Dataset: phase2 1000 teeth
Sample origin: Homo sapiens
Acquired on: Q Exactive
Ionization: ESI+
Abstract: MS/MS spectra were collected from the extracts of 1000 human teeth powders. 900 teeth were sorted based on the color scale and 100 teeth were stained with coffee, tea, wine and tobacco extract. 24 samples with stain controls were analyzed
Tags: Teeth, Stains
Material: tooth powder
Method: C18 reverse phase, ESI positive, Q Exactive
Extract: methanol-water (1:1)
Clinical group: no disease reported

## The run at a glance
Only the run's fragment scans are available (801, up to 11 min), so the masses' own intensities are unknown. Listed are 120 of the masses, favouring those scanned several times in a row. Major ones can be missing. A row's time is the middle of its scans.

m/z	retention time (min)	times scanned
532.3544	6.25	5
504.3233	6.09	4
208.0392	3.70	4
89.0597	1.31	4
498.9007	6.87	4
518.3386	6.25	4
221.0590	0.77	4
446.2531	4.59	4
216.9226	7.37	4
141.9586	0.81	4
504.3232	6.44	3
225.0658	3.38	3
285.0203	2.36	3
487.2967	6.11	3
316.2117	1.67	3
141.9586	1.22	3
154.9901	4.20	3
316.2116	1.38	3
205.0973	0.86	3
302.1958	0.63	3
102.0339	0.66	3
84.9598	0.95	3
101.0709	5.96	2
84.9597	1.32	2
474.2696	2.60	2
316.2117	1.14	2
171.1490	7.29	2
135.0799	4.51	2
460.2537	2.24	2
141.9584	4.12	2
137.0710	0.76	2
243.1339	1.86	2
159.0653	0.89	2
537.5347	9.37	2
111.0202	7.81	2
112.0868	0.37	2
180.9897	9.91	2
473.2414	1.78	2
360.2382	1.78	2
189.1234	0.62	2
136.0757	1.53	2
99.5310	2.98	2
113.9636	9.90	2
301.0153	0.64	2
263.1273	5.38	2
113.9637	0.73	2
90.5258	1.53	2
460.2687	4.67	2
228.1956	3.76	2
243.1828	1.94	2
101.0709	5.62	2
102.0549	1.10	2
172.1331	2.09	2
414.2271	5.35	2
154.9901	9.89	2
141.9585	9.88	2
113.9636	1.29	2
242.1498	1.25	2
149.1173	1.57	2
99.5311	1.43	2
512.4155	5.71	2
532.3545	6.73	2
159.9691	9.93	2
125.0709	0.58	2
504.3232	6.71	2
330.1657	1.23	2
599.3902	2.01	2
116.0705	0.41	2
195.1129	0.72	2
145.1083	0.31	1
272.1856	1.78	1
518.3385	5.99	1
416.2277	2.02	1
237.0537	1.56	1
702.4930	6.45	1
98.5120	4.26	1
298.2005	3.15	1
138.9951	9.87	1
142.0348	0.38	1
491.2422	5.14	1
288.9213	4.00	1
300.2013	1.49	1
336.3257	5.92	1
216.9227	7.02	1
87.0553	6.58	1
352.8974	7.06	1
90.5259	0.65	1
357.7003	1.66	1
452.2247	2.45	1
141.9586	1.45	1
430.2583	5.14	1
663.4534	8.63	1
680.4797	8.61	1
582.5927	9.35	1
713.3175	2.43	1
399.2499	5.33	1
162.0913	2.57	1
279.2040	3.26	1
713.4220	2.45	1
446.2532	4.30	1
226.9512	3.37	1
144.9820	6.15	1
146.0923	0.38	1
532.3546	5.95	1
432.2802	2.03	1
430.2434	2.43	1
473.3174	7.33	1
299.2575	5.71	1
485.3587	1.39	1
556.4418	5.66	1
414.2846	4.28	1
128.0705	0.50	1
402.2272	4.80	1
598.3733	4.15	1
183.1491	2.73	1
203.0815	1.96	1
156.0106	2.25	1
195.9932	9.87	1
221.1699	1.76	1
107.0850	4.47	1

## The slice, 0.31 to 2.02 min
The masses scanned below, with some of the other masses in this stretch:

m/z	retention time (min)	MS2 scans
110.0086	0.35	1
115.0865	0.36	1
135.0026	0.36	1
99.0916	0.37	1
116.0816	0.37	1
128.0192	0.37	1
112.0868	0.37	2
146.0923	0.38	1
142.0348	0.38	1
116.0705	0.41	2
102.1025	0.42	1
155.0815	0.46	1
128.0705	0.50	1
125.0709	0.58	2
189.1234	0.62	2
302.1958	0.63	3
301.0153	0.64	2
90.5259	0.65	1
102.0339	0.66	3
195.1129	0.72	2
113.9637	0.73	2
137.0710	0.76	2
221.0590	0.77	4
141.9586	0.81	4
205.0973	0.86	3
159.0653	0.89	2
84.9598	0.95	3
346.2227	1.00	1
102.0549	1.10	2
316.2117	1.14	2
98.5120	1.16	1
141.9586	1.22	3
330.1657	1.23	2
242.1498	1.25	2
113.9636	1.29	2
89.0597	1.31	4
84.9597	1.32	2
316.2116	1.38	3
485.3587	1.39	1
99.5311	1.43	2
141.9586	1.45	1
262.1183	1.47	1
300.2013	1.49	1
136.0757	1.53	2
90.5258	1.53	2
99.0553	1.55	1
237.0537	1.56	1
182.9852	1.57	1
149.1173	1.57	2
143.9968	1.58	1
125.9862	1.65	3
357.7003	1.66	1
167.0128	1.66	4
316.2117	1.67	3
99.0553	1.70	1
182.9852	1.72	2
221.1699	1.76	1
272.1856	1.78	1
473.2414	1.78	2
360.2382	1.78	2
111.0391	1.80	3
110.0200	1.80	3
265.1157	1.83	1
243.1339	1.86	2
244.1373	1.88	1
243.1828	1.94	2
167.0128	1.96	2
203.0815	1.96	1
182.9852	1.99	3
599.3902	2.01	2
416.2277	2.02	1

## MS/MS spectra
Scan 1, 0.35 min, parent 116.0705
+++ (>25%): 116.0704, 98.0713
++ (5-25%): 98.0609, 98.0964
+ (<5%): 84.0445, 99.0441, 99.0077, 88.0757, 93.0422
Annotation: Ion formula C5H10NO2+; adduct and structure open.

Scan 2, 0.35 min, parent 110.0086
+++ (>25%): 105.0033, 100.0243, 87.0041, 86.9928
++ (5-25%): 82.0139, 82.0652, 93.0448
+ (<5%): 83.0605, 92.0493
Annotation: Reads as magnesium adduct ion (MgC3H4NO2+). Estimated probability 0.96.

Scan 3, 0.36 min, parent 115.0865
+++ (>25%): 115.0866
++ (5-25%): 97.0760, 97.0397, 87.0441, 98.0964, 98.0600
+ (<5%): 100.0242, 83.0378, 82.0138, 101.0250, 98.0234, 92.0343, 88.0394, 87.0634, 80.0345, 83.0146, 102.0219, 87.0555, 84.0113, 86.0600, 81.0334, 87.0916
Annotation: Likely formula C5H10N2O ([M+H]+, ion C5H11N2O+).

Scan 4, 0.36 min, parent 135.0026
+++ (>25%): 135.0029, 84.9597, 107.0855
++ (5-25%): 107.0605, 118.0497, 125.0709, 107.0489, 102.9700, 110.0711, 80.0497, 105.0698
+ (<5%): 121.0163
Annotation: No confident match or formula.

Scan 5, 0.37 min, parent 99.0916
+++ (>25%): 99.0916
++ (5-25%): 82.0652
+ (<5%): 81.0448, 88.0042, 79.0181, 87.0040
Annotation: Likely formula C5H10N2 ([M+H]+, ion C5H11N2+). Estimated probability 0.85.
Peak assignments:
  m/z 82.0652 C5H8N+
  m/z 99.0916 precursor
Candidates for C5H10N2 [M+H]+, with the chance of each:
  5-aminopentanenitrile, N#CCCCCN: 8%
  3-methylbut-2-enimidamide, CC(C)=CC(=N)N: 4%
  something else: 88%

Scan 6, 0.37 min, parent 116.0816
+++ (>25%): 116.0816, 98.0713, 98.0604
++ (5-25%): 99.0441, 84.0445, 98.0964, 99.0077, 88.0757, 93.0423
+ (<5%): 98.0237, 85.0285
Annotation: Likely formula C4H9N3O ([M+H]+, ion C4H10N3O+).

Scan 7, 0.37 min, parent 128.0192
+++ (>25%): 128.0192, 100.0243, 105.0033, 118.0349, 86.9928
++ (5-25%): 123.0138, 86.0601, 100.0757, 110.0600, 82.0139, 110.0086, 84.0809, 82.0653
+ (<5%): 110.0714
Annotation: Reads as magnesium adduct ion (MgC3H6NO3+). Estimated probability 0.80.

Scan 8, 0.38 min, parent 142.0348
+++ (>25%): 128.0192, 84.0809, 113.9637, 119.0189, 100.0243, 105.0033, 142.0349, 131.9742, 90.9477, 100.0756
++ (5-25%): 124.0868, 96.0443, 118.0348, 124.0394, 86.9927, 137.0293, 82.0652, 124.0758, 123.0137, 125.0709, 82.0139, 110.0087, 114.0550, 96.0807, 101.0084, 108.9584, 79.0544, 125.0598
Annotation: Reads as magnesium adduct ion (MgC4H8NO3+). Estimated probability 0.68.

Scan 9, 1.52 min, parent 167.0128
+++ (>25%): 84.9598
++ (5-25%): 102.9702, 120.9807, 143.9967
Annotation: Reads as inorganic or metal-containing ion. Estimated probability 0.80.

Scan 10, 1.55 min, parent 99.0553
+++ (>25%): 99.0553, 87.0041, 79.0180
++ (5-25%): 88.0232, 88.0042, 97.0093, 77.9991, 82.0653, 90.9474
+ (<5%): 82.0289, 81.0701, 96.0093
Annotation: Tentative composition C4H7N2O+. A better scan would help confirm this. Much of the strong signal is not assigned to this ion.

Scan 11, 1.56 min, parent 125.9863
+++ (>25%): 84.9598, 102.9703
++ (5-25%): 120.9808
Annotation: Reads as calcium adduct ion (CaC3H4NO2+). Estimated probability 0.65.

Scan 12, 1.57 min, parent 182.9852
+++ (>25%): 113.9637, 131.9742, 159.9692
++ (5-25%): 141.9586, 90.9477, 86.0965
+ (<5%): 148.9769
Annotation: Reads as inorganic or metal-containing ion. Estimated probability 0.80.

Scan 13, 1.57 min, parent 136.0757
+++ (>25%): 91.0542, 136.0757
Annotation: Ion formula C8H10NO+; adduct and structure open. A better scan would help confirm this. Estimated probability 0.91.
Peak assignments:
  m/z 91.0542 C7H7+
  m/z 136.0757 precursor

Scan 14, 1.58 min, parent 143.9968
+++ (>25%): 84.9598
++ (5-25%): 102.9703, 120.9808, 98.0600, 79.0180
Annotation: Reads as calcium adduct ion (CaC3H6NO3+). Estimated probability 0.58.

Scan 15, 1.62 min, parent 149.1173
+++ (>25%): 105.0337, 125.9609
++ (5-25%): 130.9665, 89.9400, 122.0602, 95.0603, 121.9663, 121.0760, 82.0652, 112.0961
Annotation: Tentative composition C7H17O3+. A better scan would help confirm this.

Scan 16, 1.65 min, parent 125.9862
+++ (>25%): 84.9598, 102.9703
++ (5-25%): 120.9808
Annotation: Reads as calcium adduct ion (CaC3H4NO2+). Estimated probability 0.65.

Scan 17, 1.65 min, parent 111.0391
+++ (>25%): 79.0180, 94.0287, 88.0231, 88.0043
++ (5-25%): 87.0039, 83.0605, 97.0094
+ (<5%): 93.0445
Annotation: Unknown.

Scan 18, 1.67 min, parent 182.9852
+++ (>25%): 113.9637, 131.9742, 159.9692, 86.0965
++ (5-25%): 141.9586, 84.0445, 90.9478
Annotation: Reads as inorganic or metal-containing ion. Estimated probability 0.80.

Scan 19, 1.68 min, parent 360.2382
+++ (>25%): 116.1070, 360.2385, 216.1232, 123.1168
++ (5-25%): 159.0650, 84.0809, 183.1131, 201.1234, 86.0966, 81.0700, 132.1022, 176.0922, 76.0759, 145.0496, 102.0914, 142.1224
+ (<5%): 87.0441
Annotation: Tentative composition C18H34NO6+. Estimated probability 0.56.
Peak assignments:
  m/z 76.0759 C3H10NO+
  m/z 81.0700 C6H9+
  m/z 84.0809 C5H10N+
  m/z 86.0966 C5H12N+
  m/z 87.0441 C4H7O2+
  m/z 102.0914 C5H12NO+
  m/z 116.1070 C6H14NO+
  m/z 123.1168 C9H15+
  m/z 132.1022 C6H14NO2+
  m/z 142.1224 C8H16NO+
  m/z 145.0496 C6H9O4+
  m/z 159.0650 C7H11O4+
  m/z 176.0922 C7H14NO4+
  m/z 216.1232 C10H18NO4+
  m/z 360.2385 precursor

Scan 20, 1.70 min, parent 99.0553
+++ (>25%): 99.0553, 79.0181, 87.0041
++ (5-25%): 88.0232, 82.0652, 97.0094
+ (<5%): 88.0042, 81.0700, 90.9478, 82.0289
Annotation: Ion formula C4H7N2O+; adduct and structure open. A better scan would help confirm this.

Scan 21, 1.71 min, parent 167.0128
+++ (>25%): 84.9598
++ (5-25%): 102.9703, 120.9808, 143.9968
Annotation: Reads as inorganic or metal-containing ion. Estimated probability 0.80.

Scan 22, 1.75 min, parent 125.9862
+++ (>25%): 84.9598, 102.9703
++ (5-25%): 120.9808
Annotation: Reads as calcium adduct ion (CaC3H4NO2+). Estimated probability 0.65.

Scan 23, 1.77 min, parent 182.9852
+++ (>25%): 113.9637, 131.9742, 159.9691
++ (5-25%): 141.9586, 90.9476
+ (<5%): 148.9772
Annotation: Reads as inorganic or metal-containing ion. Estimated probability 0.80.

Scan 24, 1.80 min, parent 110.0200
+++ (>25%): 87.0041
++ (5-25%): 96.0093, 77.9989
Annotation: Reads as inorganic or metal-containing ion. Estimated probability 0.92.

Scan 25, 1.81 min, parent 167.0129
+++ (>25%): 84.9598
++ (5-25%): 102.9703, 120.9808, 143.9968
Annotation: Reads as inorganic or metal-containing ion. Estimated probability 0.80.

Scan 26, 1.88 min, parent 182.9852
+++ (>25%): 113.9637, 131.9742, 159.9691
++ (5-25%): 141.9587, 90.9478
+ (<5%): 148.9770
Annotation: Reads as inorganic or metal-containing ion. Estimated probability 0.80.

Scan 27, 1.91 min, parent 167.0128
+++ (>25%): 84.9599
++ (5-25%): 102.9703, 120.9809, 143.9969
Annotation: Reads as inorganic or metal-containing ion. Estimated probability 0.80.

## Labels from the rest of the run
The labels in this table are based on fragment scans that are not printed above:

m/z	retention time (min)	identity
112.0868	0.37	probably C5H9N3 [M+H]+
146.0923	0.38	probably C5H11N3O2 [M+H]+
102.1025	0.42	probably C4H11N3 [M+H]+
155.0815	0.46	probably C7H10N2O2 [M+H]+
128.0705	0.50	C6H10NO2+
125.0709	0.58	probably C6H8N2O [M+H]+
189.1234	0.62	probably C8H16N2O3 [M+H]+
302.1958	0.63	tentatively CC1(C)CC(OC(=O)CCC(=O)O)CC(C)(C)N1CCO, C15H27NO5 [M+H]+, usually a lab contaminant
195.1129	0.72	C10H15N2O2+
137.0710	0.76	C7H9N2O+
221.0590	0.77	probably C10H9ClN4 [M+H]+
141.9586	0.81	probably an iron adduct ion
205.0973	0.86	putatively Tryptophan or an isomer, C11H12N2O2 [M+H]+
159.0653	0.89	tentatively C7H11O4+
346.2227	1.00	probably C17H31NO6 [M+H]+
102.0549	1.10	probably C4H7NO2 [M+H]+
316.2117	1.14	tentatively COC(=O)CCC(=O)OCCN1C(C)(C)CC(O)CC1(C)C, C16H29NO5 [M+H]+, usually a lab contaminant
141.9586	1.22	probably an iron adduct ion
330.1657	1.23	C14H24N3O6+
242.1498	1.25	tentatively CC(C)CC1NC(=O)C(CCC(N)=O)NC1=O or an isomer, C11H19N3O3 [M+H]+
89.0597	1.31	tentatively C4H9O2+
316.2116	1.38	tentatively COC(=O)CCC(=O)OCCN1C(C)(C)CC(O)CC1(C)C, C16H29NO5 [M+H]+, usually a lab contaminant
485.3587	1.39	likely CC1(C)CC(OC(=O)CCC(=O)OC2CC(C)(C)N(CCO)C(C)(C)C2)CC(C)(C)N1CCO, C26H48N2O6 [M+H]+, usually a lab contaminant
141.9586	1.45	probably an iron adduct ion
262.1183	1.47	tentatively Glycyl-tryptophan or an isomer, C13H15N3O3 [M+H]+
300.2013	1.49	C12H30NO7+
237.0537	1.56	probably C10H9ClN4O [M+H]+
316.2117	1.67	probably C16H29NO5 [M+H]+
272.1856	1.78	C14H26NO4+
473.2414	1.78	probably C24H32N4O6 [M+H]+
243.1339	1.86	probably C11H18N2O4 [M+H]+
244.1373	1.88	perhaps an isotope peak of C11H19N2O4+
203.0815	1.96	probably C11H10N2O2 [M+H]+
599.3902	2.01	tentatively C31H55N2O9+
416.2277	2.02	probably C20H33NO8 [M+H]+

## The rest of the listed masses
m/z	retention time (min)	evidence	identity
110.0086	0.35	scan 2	probably a magnesium adduct ion
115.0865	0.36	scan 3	probably C5H10N2O [M+H]+
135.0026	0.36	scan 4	unknown
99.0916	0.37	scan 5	probably C5H10N2 [M+H]+
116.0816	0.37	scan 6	probably C4H9N3O [M+H]+
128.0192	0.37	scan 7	probably a magnesium adduct ion
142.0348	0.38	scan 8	probably a magnesium adduct ion
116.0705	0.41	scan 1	probably C5H10NO2+
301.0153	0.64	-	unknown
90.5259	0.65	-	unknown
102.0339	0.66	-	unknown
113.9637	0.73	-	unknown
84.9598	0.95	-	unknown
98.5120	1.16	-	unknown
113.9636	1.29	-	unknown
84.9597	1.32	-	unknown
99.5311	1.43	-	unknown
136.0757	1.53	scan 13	probably C8H10NO+
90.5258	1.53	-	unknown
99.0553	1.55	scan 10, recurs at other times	tentatively C4H7N2O+ (the spectrum may be mixed) (perhaps background, or a peak's tail)
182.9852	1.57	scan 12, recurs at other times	probably an inorganic or metal-containing ion (perhaps background, or a peak's tail)
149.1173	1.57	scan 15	tentatively C7H17O3+
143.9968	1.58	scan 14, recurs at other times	probably a calcium adduct ion (perhaps background, or a peak's tail)
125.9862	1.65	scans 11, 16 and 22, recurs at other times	probably a calcium adduct ion (perhaps background, or a peak's tail)
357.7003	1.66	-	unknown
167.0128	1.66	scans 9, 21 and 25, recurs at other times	probably an inorganic or metal-containing ion (perhaps background, or a peak's tail)
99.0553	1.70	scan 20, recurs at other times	probably C4H7N2O+ (perhaps background, or a peak's tail)
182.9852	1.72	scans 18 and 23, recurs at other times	probably an inorganic or metal-containing ion (perhaps background, or a peak's tail)
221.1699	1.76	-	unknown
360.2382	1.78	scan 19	tentatively C18H34NO6+
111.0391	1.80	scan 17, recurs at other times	unknown (perhaps background, or a peak's tail)
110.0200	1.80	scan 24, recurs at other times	probably an inorganic or metal-containing ion (perhaps background, or a peak's tail)
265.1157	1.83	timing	probably [M+Na]+ of the molecule that gives 243.1339 (C11H18N2O4)
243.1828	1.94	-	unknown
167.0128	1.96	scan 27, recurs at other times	probably an inorganic or metal-containing ion (perhaps background, or a peak's tail)
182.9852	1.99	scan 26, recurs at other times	probably an inorganic or metal-containing ion (perhaps background, or a peak's tail)

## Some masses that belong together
- At 1.86 min, 2 masses probably come from one molecule, C11H18N2O4: 243.1339 [M+H]+ and 265.1157 [M+Na]+.